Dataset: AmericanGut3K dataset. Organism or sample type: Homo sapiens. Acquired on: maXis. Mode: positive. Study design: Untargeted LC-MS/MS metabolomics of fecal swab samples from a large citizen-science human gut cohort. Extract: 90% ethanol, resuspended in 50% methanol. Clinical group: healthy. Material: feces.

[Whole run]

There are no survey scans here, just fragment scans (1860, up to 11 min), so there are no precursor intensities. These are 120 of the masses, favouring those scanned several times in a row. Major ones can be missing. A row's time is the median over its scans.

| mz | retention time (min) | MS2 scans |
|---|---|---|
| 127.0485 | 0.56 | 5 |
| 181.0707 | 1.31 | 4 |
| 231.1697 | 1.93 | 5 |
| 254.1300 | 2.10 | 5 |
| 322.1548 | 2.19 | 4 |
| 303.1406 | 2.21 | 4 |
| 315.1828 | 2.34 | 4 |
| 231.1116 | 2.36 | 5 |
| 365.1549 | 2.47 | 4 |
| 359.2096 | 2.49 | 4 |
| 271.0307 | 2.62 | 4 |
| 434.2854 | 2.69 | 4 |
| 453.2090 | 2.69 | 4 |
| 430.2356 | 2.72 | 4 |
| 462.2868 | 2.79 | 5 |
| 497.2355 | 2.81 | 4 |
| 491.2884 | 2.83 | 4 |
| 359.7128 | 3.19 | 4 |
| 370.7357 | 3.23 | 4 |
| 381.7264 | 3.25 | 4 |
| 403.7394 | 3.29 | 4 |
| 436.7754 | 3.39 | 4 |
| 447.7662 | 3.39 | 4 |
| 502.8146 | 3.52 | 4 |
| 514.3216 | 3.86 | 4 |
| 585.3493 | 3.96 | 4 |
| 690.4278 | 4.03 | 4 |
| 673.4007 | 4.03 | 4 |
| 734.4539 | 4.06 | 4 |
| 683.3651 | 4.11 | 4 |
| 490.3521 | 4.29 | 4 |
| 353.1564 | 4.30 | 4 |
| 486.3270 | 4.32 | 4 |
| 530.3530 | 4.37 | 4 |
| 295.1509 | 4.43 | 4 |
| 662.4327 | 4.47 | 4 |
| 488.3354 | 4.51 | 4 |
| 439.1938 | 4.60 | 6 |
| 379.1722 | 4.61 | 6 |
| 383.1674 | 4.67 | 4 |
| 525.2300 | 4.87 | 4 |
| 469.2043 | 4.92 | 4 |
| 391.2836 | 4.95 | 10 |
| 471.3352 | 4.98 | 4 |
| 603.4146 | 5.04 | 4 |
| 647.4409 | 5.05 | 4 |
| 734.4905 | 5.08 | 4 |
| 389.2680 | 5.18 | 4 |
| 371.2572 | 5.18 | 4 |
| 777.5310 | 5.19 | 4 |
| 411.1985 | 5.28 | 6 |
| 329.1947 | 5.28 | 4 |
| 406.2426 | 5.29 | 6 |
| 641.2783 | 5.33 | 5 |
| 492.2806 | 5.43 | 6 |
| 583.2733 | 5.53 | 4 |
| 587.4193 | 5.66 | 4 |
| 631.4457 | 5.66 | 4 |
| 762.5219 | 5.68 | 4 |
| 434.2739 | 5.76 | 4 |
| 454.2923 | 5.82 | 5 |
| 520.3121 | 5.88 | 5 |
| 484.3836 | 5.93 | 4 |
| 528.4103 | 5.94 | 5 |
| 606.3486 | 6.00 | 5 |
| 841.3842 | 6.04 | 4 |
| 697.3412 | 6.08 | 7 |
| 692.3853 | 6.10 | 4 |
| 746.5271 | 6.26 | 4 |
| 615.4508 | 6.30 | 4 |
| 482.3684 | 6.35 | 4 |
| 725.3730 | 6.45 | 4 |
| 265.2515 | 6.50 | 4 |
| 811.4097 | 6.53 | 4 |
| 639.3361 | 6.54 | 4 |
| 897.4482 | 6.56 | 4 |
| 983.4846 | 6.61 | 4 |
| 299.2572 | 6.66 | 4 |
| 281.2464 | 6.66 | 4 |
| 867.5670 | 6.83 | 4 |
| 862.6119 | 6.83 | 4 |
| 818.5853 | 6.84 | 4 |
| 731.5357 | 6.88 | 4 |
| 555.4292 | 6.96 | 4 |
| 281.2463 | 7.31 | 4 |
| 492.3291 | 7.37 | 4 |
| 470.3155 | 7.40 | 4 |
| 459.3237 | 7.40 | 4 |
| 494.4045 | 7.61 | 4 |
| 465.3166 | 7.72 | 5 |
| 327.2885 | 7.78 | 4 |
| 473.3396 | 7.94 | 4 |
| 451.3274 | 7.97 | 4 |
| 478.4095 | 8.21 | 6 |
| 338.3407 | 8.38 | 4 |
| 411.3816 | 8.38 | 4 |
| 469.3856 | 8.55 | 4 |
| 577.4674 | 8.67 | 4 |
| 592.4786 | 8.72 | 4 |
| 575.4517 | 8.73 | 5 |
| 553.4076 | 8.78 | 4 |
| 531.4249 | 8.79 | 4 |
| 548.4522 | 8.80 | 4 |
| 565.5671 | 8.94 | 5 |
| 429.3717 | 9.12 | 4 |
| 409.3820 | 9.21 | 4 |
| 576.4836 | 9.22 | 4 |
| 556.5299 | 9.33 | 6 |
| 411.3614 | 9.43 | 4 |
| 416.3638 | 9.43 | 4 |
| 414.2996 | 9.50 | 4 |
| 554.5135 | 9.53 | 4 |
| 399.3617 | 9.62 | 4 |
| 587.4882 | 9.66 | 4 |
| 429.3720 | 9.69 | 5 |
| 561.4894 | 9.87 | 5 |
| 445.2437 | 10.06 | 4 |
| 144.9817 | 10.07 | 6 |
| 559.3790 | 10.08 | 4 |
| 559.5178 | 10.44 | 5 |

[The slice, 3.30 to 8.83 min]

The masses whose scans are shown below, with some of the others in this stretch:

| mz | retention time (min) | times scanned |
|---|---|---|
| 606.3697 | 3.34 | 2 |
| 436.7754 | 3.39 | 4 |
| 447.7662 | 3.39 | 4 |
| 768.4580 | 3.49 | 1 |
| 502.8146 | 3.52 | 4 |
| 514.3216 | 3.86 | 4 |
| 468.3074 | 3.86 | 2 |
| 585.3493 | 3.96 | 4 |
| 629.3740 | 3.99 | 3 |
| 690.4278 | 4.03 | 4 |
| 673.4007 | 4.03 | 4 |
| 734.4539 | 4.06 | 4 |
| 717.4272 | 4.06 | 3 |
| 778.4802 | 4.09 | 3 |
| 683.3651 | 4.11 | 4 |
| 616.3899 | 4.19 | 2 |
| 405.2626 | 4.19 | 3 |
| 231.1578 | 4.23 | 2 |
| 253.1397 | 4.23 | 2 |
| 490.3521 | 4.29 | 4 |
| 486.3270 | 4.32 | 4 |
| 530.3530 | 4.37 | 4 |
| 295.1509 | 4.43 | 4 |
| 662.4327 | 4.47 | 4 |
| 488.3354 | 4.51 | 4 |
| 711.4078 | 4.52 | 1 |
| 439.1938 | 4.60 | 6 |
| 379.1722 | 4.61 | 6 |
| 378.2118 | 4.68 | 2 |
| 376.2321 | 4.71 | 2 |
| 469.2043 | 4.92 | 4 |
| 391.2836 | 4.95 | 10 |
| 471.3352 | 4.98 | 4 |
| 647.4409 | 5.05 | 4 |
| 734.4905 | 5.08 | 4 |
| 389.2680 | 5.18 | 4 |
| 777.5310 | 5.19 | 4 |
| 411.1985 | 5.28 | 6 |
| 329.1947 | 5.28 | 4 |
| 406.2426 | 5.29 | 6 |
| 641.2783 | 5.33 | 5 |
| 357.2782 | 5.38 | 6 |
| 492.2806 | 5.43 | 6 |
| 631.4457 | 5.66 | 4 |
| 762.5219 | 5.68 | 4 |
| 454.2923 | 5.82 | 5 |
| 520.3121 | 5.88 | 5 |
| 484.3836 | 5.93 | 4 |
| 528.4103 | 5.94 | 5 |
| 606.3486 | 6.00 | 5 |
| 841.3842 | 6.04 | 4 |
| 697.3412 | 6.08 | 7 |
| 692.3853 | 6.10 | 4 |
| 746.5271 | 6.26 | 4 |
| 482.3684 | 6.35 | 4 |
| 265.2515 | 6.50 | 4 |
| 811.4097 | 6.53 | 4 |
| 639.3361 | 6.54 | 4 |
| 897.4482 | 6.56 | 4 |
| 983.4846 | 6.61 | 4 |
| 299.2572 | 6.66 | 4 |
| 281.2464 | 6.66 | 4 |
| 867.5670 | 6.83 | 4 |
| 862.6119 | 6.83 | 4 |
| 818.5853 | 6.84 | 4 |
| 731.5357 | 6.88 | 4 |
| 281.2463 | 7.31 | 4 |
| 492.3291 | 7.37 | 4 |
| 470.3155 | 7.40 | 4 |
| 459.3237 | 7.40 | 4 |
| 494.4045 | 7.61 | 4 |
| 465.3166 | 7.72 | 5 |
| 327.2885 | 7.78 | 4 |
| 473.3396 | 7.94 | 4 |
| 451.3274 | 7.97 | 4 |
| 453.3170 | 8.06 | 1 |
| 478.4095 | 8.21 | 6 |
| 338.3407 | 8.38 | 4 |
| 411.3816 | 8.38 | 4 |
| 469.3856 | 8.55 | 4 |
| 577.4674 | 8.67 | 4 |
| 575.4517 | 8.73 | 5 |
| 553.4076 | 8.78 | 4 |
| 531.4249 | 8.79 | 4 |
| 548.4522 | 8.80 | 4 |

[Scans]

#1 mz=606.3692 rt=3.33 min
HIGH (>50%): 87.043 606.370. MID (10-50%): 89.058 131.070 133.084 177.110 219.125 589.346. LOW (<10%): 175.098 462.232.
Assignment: C26H56NO14+; most likely C26H52O14 as [M+NH4]+. No structure assigned. Estimated probability 0.93.
Peak assignments: 87.043 C4H7O2+ | 89.058 C4H9O2+ | 131.070 C6H11O3+ | 133.084 C6H13O3+ | 177.110 C8H17O4+ | 606.370 C26H56NO14+ (precursor)
Ranked candidates for C26H52O14 [M+NH4]+: CC(=O)OCCOCCOCCOCCOCCOCCOCCOCCOCCOCCOCCOCCO (in silico): 18% | COC(=O)CCOCCOCCOCCOCCOCCOCCOCCOCCOCCOCCOCCO: 4% | none of these: 78%

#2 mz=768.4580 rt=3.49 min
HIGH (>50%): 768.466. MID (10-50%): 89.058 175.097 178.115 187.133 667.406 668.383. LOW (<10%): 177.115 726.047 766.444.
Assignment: Small ions: 89.058 C4H9O2+. Possible markers: 89.058 (polyethylene glycol unit).

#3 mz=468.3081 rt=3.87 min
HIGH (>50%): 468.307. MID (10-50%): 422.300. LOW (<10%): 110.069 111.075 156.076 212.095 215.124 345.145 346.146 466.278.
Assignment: The ion is C27H43NNaO4+. Another ion of the same compound would help confirm this. Estimated probability 0.91.
Peak assignments: 156.076 C9H11NNa+ | 215.124 C9H20NaO4+ | 422.300 C26H41NNaO2+ (CH2O2 lost) | 468.307 C27H43NNaO4+ (precursor)

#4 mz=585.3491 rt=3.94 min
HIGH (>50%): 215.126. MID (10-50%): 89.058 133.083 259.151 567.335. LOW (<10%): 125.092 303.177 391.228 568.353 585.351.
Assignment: C27H53O13+; most likely C27H52O13 as [M+H]+. No structure assigned. Estimated probability 0.91.
Peak assignments: 89.058 C4H9O2+ | 133.083 C6H13O3+ | 215.126 C11H19O4+ | 259.151 C13H23O5+ | 303.177 C15H27O6+ | 391.228 C19H35O8+ (C8H18O5 lost) | 567.335 C27H51O12+ (H2O lost) | 585.351 C27H53O13+ (precursor)
Ranked candidates for C27H52O13 [M+H]+: O=C(O)CCCCCCCC(=O)OCCOCCOCCOCCOCCOCCOCCOCCOCCO (in silico): 17% | O=C(CCCCCCCC(=O)OCCOCCOCCOCCOCCO)OCCOCCOCCOCCO (in silico): 4% | none of these: 79%

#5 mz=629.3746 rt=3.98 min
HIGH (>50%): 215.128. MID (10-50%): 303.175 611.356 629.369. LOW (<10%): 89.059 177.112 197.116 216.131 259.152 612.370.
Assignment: C29H57O14+; most likely C29H56O14 as [M+H]+. No structure assigned. Estimated probability 0.96.
Peak assignments: 89.059 C4H9O2+ | 177.112 C8H17O4+ | 197.116 C11H17O3+ | 215.128 C11H19O4+ | 259.152 C13H23O5+ | 611.356 C29H55O13+ (H2O lost) | 629.369 C29H57O14+ (precursor)
Ranked candidates for C29H56O14 [M+H]+: O=C(O)CCCCCCCC(=O)OCCOCCOCCOCCOCCOCCOCCOCCOCCOCCO (in silico): 20% | none of these: 80%

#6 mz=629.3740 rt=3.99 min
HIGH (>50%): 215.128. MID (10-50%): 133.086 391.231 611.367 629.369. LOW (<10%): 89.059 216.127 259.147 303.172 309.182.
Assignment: C29H57O14+; most likely C29H56O14 as [M+H]+. No structure assigned. Estimated probability 0.95.
Peak assignments: 89.059 C4H9O2+ | 133.086 C6H13O3+ | 215.128 C11H19O4+ | 259.147 C20H19+ | 303.172 C22H23O+ | 309.182 C21H25O2+ | 391.231 C19H35O8+ | 629.369 C29H57O14+ (precursor)
Ranked candidates for C29H56O14 [M+H]+: O=C(O)CCCCCCCC(=O)OCCOCCOCCOCCOCCOCCOCCOCCOCCOCCO (in silico): 20% | none of these: 80%

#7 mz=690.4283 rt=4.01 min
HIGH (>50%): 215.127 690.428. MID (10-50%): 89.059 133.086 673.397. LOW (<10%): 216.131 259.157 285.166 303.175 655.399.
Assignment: C31H64NO15+; most likely C31H60O15 as [M+NH4]+. No structure assigned. Estimated probability 0.90.
Peak assignments: 89.059 C4H9O2+ | 133.086 C6H13O3+ | 215.127 C11H19O4+ | 285.166 C15H25O5+ | 673.397 C31H61O15+ (NH3 lost) | 690.428 C31H64NO15+ (precursor)
Ranked candidates for C31H60O15 [M+NH4]+: O=C(O)CCCCCCCC(=O)OCCOCCOCCOCCOCCOCCOCCOCCOCCOCCOCCO (in silico): 19% | none of these: 81%

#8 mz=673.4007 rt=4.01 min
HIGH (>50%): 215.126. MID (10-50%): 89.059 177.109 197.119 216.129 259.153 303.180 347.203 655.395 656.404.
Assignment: Elutes with scan 7, and the two masses fit one molecule, C31H60O15, as [M+NH4]+ there and [M+H]+ here. So this ion is probably C31H61O15+.
Peak assignments: 89.059 C4H9O2+ | 177.109 C8H17O4+ | 215.126 C11H19O4+ | 259.153 C13H23O5+ | 303.180 C15H27O6+ | 347.203 C17H31O7+
Ranked candidates for C31H60O15 [M+H]+: O=C(O)CCCCCCCC(=O)OCCOCCOCCOCCOCCOCCOCCOCCOCCOCCOCCO (in silico): 22% | none of these: 78%

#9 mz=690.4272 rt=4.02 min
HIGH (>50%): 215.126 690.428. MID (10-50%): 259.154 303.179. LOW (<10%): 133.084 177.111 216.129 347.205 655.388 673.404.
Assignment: C31H64NO15+; most likely C31H60O15 as [M+NH4]+. No structure assigned. Estimated probability 0.93.
Peak assignments: 133.084 C6H13O3+ | 177.111 C8H17O4+ | 215.126 C11H19O4+ | 259.154 C13H23O5+ | 303.179 C15H27O6+ | 347.205 C17H31O7+ | 655.388 C31H59O14+ (H2O + NH3 lost) | 673.404 C31H61O15+ (NH3 lost) | 690.428 C31H64NO15+ (precursor)
Ranked candidates for C31H60O15 [M+NH4]+: O=C(O)CCCCCCCC(=O)OCCOCCOCCOCCOCCOCCOCCOCCOCCOCCOCCO (in silico): 19% | none of these: 81%

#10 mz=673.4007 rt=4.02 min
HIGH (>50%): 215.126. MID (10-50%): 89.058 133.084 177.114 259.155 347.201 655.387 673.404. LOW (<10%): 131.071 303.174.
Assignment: Elutes with scan 7, and the two masses fit one molecule, C31H60O15, as [M+NH4]+ there and [M+H]+ here. The ion is then C31H61O15+.
Peak assignments: 89.058 C4H9O2+ | 131.071 C6H11O3+ | 133.084 C6H13O3+ | 215.126 C11H19O4+ | 259.155 C13H23O5+ | 303.174 C22H23O+ | 655.387 C31H59O14+ (H2O lost)
Ranked candidates for C31H60O15 [M+H]+: O=C(O)CCCCCCCC(=O)OCCOCCOCCOCCOCCOCCOCCOCCOCCOCCOCCO (in silico): 22% | none of these: 78%

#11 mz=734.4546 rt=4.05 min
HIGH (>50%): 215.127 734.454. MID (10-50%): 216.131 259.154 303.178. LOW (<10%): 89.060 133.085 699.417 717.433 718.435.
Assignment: C33H68NO16+; most likely C33H64O16 as [M+NH4]+. No structure assigned. Estimated probability 0.91.
Peak assignments: 89.060 C4H9O2+ | 133.085 C6H13O3+ | 215.127 C11H19O4+ | 259.154 C13H23O5+ | 303.178 C15H27O6+ | 699.417 C33H63O15+ (H2O + NH3 lost) | 734.454 C33H68NO16+ (precursor)
Ranked candidates for C33H64O16 [M+NH4]+: O=C(O)CCCCCCCC(=O)OCCOCCOCCOCCOCCOCCOCCOCCOCCOCCOCCOCCO (in silico): 19% | none of these: 81%

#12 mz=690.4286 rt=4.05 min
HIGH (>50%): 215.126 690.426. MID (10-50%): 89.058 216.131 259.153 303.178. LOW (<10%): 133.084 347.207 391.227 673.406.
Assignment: C31H64NO15+; most likely C31H60O15 as [M+NH4]+. No structure assigned. Estimated probability 0.91.
Peak assignments: 89.058 C4H9O2+ | 133.084 C6H13O3+ | 215.126 C11H19O4+ | 259.153 C13H23O5+ | 303.178 C15H27O6+ | 690.426 C31H64NO15+ (precursor)
Ranked candidates for C31H60O15 [M+NH4]+: O=C(O)CCCCCCCC(=O)OCCOCCOCCOCCOCCOCCOCCOCCOCCOCCOCCO (in silico): 19% | none of these: 81%

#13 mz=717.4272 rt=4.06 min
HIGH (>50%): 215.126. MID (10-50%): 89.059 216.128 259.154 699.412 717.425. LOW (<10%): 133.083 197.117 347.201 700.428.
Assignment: Elutes with scan 11, and together they fit one molecule, C33H64O16, as [M+NH4]+ there and [M+H]+ here. The ion is then C33H65O16+.
Peak assignments: 89.059 C4H9O2+ | 133.083 C6H13O3+ | 197.117 C11H17O3+ | 215.126 C11H19O4+ | 259.154 C13H23O5+ | 699.412 C33H63O15+ (H2O lost) | 717.425 C33H65O16+ (precursor)
Ranked candidates for C33H64O16 [M+H]+: O=C(O)CCCCCCCC(=O)OCCOCCOCCOCCOCCOCCOCCOCCOCCOCCOCCOCCO (in silico): 21% | none of these: 79%

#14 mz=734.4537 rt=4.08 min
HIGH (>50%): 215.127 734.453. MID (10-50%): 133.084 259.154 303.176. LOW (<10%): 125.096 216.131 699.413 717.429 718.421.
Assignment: C33H68NO16+; most likely C33H64O16 as [M+NH4]+. No structure assigned. Estimated probability 0.91.
Peak assignments: 125.096 C8H13O+ | 133.084 C6H13O3+ | 215.127 C11H19O4+ | 259.154 C13H23O5+ | 303.176 C15H27O6+ | 699.413 C33H63O15+ (H2O + NH3 lost) | 717.429 C33H65O16+ (NH3 lost) | 718.421 C32H64NO16+ (CH4 lost) | 734.453 C33H68NO16+ (precursor)
Ranked candidates for C33H64O16 [M+NH4]+: O=C(O)CCCCCCCC(=O)OCCOCCOCCOCCOCCOCCOCCOCCOCCOCCOCCOCCO (in silico): 19% | none of these: 81%

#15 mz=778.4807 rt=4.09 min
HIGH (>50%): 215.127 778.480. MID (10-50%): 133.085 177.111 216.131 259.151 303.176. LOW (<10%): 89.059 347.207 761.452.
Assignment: C35H72NO17+; most likely C35H68O17 as [M+NH4]+. No structure assigned. Estimated probability 0.94.
Peak assignments: 89.059 C4H9O2+ | 133.085 C6H13O3+ | 177.111 C8H17O4+ | 215.127 C11H19O4+ | 259.151 C13H23O5+ | 303.176 C15H27O6+ | 761.452 C35H69O17+ (NH3 lost) | 778.480 C35H72NO17+ (precursor)
Ranked candidates for C35H68O17 [M+NH4]+: O=C(O)CCCCCCCC(=O)OCCOCCOCCOCCOCCOCCOCCOCCOCCOCCOCCOCCOCCO (in silico): 20% | none of these: 80%

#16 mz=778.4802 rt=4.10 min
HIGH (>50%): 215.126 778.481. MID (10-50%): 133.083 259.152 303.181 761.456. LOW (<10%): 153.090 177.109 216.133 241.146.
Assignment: C35H72NO17+; most likely C35H68O17 as [M+NH4]+. No structure assigned. Estimated probability 0.93.
Peak assignments: 133.083 C6H13O3+ | 153.090 C9H13O2+ | 215.126 C11H19O4+ | 259.152 C13H23O5+ | 761.456 C35H69O17+ (NH3 lost) | 778.481 C35H72NO17+ (precursor)
Ranked candidates for C35H68O17 [M+NH4]+: O=C(O)CCCCCCCC(=O)OCCOCCOCCOCCOCCOCCOCCOCCOCCOCCOCCOCCOCCO (in silico): 20% | none of these: 80%

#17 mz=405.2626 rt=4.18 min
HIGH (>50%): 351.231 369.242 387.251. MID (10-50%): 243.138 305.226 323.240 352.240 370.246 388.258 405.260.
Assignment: [M+H]+ of C24H36O5. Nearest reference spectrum 3a-7,12-diketo-cholanic-acid, CC(CCC(=O)O)C1CCC2C3C(=O)CC4CC(O)CCC4(C)C3CC(=O)C12C; the fit is partial, so an isomer is as likely. Compound class: Lipids and lipid-like molecules > Steroids and steroid derivatives.
Peak assignments: 243.138 C16H19O2+ (C8H18O3 lost) | 305.226 C23H29+ | 351.231 C24H31O2+ (3 H2O lost) | 369.242 C24H33O3+ (2 H2O lost) | 387.251 C24H35O4+ (H2O lost) | 405.260 C24H37O5+ (precursor)

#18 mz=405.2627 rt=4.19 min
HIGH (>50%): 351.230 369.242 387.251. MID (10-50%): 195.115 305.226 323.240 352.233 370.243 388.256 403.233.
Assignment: Formula C24H36O5, ion [M+H]+. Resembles 3a-7,12-diketo-cholanic-acid (CC(CCC(=O)O)C1CCC2C3C(=O)CC4CC(O)CCC4(C)C3CC(=O)C12C) but not peak for peak; possibly an isomer. (Lipids and lipid-like molecules / Steroids and steroid derivatives).
Peak assignments: 195.115 C15H15+ | 305.226 C23H29+ | 351.230 C24H31O2+ (3 H2O lost) | 369.242 C24H33O3+ (2 H2O lost) | 387.251 C24H35O4+ (H2O lost)

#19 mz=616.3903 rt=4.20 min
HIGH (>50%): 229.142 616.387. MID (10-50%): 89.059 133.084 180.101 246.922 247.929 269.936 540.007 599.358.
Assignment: Tentative composition C28H58NO13+. This scan alone may not settle the call. Much of the strong signal is not assigned to this ion.

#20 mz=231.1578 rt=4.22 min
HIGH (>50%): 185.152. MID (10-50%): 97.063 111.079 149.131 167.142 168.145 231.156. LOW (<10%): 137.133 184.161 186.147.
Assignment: C12H23O4+; most likely C12H22O4 as [M+H]+. No structure assigned. Estimated probability 0.95.
Peak assignments: 97.063 C6H9O+ (C6H14O3 lost) | 111.079 C7H11O+ (C5H12O3 lost) | 137.133 C10H17+ (C2H6O4 lost) | 149.131 C11H17+ | 167.142 C11H19O+ (CH2O2 + H2O lost) | 185.152 C11H21O2+ (CH2O2 lost) | 231.156 C12H23O4+ (precursor)

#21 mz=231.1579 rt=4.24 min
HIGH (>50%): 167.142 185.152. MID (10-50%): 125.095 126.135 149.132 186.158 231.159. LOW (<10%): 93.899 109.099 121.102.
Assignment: C12H23O4+; most likely C12H22O4 as [M+H]+. No structure assigned. This scan alone may not settle the call. Estimated probability 0.92.
Peak assignments: 109.099 C8H13+ (C4H10O4 lost) | 121.102 C9H13+ | 125.095 C8H13O+ (C4H10O3 lost) | 149.132 C11H17+ | 167.142 C11H19O+ (CH2O2 + H2O lost) | 185.152 C11H21O2+ (CH2O2 lost) | 231.159 C12H23O4+ (precursor)

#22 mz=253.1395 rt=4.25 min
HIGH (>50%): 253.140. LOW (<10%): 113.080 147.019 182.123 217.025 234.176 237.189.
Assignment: Elutes with scan 20, and together they fit one molecule, C12H22O4, as [M+H]+ there and [M+Na]+ here. That would make the ion C12H22NaO4+.

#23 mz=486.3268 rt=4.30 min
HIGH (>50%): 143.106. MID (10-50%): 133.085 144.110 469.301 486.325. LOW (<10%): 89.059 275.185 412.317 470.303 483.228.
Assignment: C22H48NO10+; most likely C22H44O10 as [M+NH4]+. No structure assigned. Estimated probability 0.95.
Peak assignments: 89.059 C4H9O2+ | 133.085 C6H13O3+ | 143.106 C8H15O2+ | 469.301 C22H45O10+ (NH3 lost) | 486.325 C22H48NO10+ (precursor)
Ranked candidates for C22H44O10 [M+NH4]+: CCCCCC(=O)OCCOCCOCCOCCOCCOCCOCCOCCO: 45% | none of these: 55%

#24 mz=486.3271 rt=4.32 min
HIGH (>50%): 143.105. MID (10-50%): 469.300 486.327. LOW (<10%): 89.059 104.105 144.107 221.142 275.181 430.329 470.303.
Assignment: C22H48NO10+; most likely C22H44O10 as [M+NH4]+. No structure assigned. Estimated probability 0.96.
Peak assignments: 89.059 C4H9O2+ | 143.105 C8H15O2+ | 469.300 C22H45O10+ (NH3 lost) | 486.327 C22H48NO10+ (precursor)
Ranked candidates for C22H44O10 [M+NH4]+: CCCCCC(=O)OCCOCCOCCOCCOCCOCCOCCOCCO: 45% | none of these: 55%

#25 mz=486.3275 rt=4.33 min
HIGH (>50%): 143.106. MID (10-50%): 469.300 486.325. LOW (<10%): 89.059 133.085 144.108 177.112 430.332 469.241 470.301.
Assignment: C22H48NO10+; most likely C22H44O10 as [M+NH4]+. No structure assigned. Estimated probability 0.96.
Peak assignments: 89.059 C4H9O2+ | 133.085 C6H13O3+ | 143.106 C8H15O2+ | 177.112 C8H17O4+ | 469.300 C22H45O10+ (NH3 lost) | 486.325 C22H48NO10+ (precursor)
Ranked candidates for C22H44O10 [M+NH4]+: CCCCCC(=O)OCCOCCOCCOCCOCCOCCOCCOCCO: 45% | none of these: 55%

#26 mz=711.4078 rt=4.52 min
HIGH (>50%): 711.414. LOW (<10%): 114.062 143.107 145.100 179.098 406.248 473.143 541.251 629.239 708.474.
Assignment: Tentative composition C32H64NaO15+. Another ion of the same compound would help confirm this.

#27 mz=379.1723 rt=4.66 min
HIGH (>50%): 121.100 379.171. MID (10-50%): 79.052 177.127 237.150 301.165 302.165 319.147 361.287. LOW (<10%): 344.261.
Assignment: C18H28NaO7+; most likely C18H28O7 as [M+Na]+. No structure assigned. Estimated probability 0.94. Likely class: Carboxylic acids and derivatives.
Peak assignments: 177.127 C12H17O+ | 301.165 C15H25O6+ (C3H3NaO lost) | 319.147 C16H24NaO5+ (C2H4O2 lost) | 379.171 C18H28NaO7+ (precursor)

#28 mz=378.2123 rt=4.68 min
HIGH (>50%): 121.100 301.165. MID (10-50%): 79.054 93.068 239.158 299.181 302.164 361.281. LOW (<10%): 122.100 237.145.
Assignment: C17H32NO8+; most likely C17H28O8 as [M+NH4]+. No structure assigned. Estimated probability 0.94. Likely class: Carboxylic acids and derivatives.
Peak assignments: 79.054 C6H7+ | 93.068 C7H9+ | 121.100 C9H13+ | 237.145 C14H21O3+ | 299.181 C16H27O5+ (CH5NO3 lost) | 301.165 C15H25O6+ (C2H7NO2 lost)
Ranked candidates for C17H28O8 [M+NH4]+: [5-acetyloxy-3,3-bis(2-acetyloxyethyl)pentyl] acetate, CC(=O)OCCC(CCOC(C)=O)(CCOC(C)=O)CCOC(C)=O: 14% | 4,6,8-triacetyloxynonan-2-yl acetate, CC(=O)OC(C)CC(CC(CC(C)OC(C)=O)OC(C)=O)OC(C)=O: 11% | [(2R,3R,4R,5S)-3,4,5-triacetyloxynonan-2-yl] acetate, CCCCC(OC(C)=O)C(OC(C)=O)C(OC(C)=O)C(C)OC(C)=O: 6% | CC(=O)OCC(CCCCCC(COC(C)=O)OC(C)=O)OC(C)=O (in silico): 3% | none of these: 66%

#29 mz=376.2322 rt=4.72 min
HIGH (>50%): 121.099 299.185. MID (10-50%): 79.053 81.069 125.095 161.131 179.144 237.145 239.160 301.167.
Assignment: C18H34NO7+; most likely C18H30O7 as [M+NH4]+. No structure assigned. Estimated probability 0.95.
Peak assignments: 79.053 C6H7+ | 81.069 C6H9+ | 121.099 C9H13+ | 125.095 C8H13O+ | 161.131 C12H17+ | 239.160 C14H23O3+ (C4H11NO4 lost) | 299.185 C16H27O5+ (C2H7NO2 lost)

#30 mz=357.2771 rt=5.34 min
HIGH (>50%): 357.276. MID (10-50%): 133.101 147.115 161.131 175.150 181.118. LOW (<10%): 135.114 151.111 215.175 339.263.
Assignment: The ion is C24H37O2+. Estimated probability 0.97.
Peak assignments: 133.101 C10H13+ | 135.114 C10H15+ | 147.115 C11H15+ | 151.111 C10H15O+ | 161.131 C12H17+ (C12H20O2 lost) | 339.263 C24H35O+ (H2O lost) | 357.276 C24H37O2+ (precursor)

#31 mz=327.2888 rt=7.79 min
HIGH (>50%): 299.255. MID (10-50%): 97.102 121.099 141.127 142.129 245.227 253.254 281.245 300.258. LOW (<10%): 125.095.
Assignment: C20H39O3+; most likely C20H38O3 as [M+H]+. No structure assigned. Estimated probability 0.92.
Peak assignments: 97.102 C7H13+ | 121.099 C9H13+ | 125.095 C8H13O+ | 141.127 C9H17O+ (C11H22O2 lost) | 245.227 C18H29+ | 253.254 C17H33O+ (C3H6O2 lost) | 281.245 C18H33O2+ (C2H6O lost) | 299.255 C18H35O3+ (C2H4 lost)
Ranked candidates for C20H38O3 [M+H]+: ethyl 10-oxooctadecanoate, CCCCCCCCC(=O)CCCCCCCCC(=O)OCC: 24% | none of these: 76%

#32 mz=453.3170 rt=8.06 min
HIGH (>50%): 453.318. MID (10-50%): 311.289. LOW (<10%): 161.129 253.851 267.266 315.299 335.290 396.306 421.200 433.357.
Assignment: The ion is C24H46NaO6+. Another ion of the same compound would help confirm this. Estimated probability 0.94.
Peak assignments: 267.266 C18H35O+ (C6H11NaO5 lost) | 311.289 C20H39O2+ (C4H7NaO4 lost) | 453.318 C24H46NaO6+ (precursor)

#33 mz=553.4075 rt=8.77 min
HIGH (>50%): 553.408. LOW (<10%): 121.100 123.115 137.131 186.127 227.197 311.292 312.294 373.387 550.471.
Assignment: The ion is C30H58NaO7+. Another ion of the same compound would help confirm this. Estimated probability 0.94.
Peak assignments: 121.100 C9H13+ | 137.131 C10H17+ | 227.197 C14H27O2+ | 311.292 C20H39O2+ | 553.408 C30H58NaO7+ (precursor)

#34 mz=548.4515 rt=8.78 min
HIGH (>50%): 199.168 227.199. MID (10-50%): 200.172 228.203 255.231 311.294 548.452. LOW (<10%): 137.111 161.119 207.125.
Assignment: Tentatively CCCCCCCCCCCC(=O)OCCOCCOCCOCCOC(=O)CCCCCCCCC or a related isomer (C30H58O7, [M+NH4]+). Estimated probability 0.66. Likely class: Fatty Acyls.
Peak assignments: 199.168 C12H23O2+ | 227.199 C14H27O2+ | 255.231 C16H31O2+ | 311.294 C20H39O2+ | 548.452 C30H62NO7+ (precursor)

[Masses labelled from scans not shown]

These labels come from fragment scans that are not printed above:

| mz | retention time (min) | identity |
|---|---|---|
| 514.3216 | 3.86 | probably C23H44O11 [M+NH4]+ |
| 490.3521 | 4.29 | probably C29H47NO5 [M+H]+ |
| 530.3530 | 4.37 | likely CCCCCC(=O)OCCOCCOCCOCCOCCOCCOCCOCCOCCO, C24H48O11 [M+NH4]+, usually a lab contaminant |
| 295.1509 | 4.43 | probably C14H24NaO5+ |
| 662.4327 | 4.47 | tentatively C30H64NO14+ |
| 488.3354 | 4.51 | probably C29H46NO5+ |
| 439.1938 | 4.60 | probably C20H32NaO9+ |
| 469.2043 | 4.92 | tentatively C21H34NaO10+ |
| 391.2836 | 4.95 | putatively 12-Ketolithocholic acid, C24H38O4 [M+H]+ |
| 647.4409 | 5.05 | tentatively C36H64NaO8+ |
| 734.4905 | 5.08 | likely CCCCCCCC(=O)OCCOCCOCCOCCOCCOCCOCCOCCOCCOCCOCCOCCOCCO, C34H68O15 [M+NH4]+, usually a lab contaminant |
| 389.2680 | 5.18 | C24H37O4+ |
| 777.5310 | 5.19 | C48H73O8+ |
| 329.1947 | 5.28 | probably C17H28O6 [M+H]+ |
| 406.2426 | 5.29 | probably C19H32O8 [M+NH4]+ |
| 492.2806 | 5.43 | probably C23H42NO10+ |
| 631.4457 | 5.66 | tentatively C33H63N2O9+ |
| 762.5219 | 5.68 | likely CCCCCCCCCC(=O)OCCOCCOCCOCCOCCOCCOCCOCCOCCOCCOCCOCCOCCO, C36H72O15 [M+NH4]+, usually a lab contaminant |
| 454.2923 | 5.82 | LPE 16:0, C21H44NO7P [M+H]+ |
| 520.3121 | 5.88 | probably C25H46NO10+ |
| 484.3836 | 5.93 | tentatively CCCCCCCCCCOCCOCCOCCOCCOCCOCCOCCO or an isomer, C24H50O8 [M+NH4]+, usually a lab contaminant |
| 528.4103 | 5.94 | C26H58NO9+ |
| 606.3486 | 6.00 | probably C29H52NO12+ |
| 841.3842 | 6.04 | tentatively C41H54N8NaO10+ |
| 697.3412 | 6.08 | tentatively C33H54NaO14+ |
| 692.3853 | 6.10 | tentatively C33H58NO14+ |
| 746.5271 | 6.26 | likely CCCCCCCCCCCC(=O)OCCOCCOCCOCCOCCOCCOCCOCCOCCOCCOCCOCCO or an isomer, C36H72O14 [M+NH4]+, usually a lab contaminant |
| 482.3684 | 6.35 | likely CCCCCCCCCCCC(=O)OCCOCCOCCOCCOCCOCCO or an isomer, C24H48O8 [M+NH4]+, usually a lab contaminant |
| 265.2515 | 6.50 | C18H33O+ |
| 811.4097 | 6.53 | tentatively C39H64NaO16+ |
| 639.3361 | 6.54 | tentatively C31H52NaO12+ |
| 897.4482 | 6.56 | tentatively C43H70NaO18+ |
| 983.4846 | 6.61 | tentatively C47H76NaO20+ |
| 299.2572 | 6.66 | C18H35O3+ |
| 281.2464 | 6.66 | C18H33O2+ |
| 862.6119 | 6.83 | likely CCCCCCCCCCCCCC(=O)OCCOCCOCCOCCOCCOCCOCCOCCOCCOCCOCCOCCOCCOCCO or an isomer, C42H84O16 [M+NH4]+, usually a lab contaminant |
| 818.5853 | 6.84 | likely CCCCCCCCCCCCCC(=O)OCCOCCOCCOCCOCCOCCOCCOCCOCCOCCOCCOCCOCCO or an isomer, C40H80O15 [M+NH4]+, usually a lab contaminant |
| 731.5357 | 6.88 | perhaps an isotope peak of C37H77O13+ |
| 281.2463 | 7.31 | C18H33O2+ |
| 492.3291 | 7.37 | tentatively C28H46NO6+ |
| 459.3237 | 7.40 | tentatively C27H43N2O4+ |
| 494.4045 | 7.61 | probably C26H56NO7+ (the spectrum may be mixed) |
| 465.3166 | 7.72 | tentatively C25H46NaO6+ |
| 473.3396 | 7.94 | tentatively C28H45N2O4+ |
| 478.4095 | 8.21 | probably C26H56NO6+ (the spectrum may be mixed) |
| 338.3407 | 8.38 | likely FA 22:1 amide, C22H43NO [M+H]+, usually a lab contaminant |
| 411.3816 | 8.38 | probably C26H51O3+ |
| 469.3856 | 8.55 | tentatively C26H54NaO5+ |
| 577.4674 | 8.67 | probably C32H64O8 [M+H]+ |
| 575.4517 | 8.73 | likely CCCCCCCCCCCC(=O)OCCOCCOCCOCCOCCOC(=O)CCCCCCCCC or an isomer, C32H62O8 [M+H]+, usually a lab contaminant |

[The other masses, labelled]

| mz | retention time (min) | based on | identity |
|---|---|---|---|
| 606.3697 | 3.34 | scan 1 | probably C26H52O14 [M+NH4]+ |
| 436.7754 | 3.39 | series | probably a PEG-type polymer or detergent, one of a series with steps of C2H4O |
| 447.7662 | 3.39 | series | probably a PEG-type polymer or detergent, one of a series with steps of C2H4O |
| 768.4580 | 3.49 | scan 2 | unknown |
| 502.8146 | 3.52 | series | probably a PEG-type polymer or detergent, one of a series with steps of C2H4O |
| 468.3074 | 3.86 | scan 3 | probably C27H43NNaO4+ |
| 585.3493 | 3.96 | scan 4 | probably C27H52O13 [M+H]+, in a PEG-type series, so probably a contaminant |
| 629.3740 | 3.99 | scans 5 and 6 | probably C29H56O14 [M+H]+, in a PEG-type series, so probably a contaminant |
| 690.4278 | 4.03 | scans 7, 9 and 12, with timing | probably [M+NH4]+ of the molecule that gives 673.4007 (C31H60O15), in a PEG-type series, so probably a contaminant |
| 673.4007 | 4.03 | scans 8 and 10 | probably C31H60O15 [M+H]+, in a PEG-type series, so probably a contaminant |
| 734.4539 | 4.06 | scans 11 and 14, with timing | probably [M+NH4]+ of the molecule that gives 717.4272 (C33H64O16), in a PEG-type series, so probably a contaminant |
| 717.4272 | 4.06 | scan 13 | probably C33H64O16 [M+H]+, in a PEG-type series, so probably a contaminant |
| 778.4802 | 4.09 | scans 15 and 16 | probably C35H68O17 [M+NH4]+, in a PEG-type series, so probably a contaminant |
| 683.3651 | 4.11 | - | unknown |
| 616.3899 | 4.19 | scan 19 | tentatively C28H58NO13+ (the spectrum may be mixed) |
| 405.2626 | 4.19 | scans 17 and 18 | tentatively 3a-7,12-diketo-cholanic-acid or an isomer, C24H36O5 [M+H]+ |
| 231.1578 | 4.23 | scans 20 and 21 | probably C12H22O4 [M+H]+ |
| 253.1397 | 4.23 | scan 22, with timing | probably [M+Na]+ of the molecule that gives 231.1578 (C12H22O4) |
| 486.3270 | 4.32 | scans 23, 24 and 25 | probably C22H44O10 [M+NH4]+ |
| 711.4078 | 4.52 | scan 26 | tentatively C32H64NaO15+ |
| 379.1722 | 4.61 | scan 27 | probably C18H28O7 [M+Na]+ |
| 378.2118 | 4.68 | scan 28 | probably C17H28O8 [M+NH4]+ |
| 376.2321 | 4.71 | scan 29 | probably C18H30O7 [M+NH4]+ |
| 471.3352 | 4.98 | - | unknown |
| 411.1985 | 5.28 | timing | probably [M+Na]+ of the molecule that gives 406.2426 (C19H32O8) |
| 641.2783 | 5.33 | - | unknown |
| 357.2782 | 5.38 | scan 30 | C24H37O2+ |
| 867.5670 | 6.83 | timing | probably [M+Na]+ of the molecule that gives 862.6119 (C42H84O16), usually a lab contaminant |
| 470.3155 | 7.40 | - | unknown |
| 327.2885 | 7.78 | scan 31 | probably C20H38O3 [M+H]+ |
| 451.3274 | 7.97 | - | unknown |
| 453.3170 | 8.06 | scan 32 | probably C24H46NaO6+ |
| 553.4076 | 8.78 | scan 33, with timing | probably [M+Na]+ of the molecule that gives 548.4522 (tentatively CCCCCCCCCCCC(=O)OCCOCCOCCOCCOC(=O)CCCCCCCCC or an isomer), usually a lab contaminant |
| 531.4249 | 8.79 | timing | probably [M+H]+ of the molecule that gives 548.4522 (tentatively CCCCCCCCCCCC(=O)OCCOCCOCCOCCOC(=O)CCCCCCCCC or an isomer), usually a lab contaminant |
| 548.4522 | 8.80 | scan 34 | tentatively CCCCCCCCCCCC(=O)OCCOCCOCCOCCOC(=O)CCCCCCCCC or an isomer, C30H58O7 [M+NH4]+, usually a lab contaminant |

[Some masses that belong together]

- At 4.03 min, 2 masses probably come from one molecule, C31H60O15, in a PEG-type series, so probably a contaminant: 673.4007 [M+H]+ and 690.4278 [M+NH4]+.
- At 4.06 min, 2 masses probably come from one molecule, C33H64O16, in a PEG-type series, so probably a contaminant: 717.4272 [M+H]+ and 734.4539 [M+NH4]+.
- At 4.23 min, 2 masses probably come from one molecule, C12H22O4: 231.1578 [M+H]+ and 253.1397 [M+Na]+.
- At 5.29 min, 2 masses probably come from one molecule, C19H32O8: 406.2426 [M+NH4]+ and 411.1985 [M+Na]+.
- At 6.83 min, 2 masses probably come from one molecule, likely CCCCCCCCCCCCCC(=O)OCCOCCOCCOCCOCCOCCOCCOCCOCCOCCOCCOCCOCCOCCO or an isomer (C42H84O16), usually a lab contaminant: 862.6119 [M+NH4]+ and 867.5670 [M+Na]+.
- At 8.80 min, 3 masses probably come from one molecule, tentatively CCCCCCCCCCCC(=O)OCCOCCOCCOCCOC(=O)CCCCCCCCC or an isomer (C30H58O7), usually a lab contaminant: 548.4522 [M+NH4]+, 531.4249 [M+H]+ and 553.4076 [M+Na]+.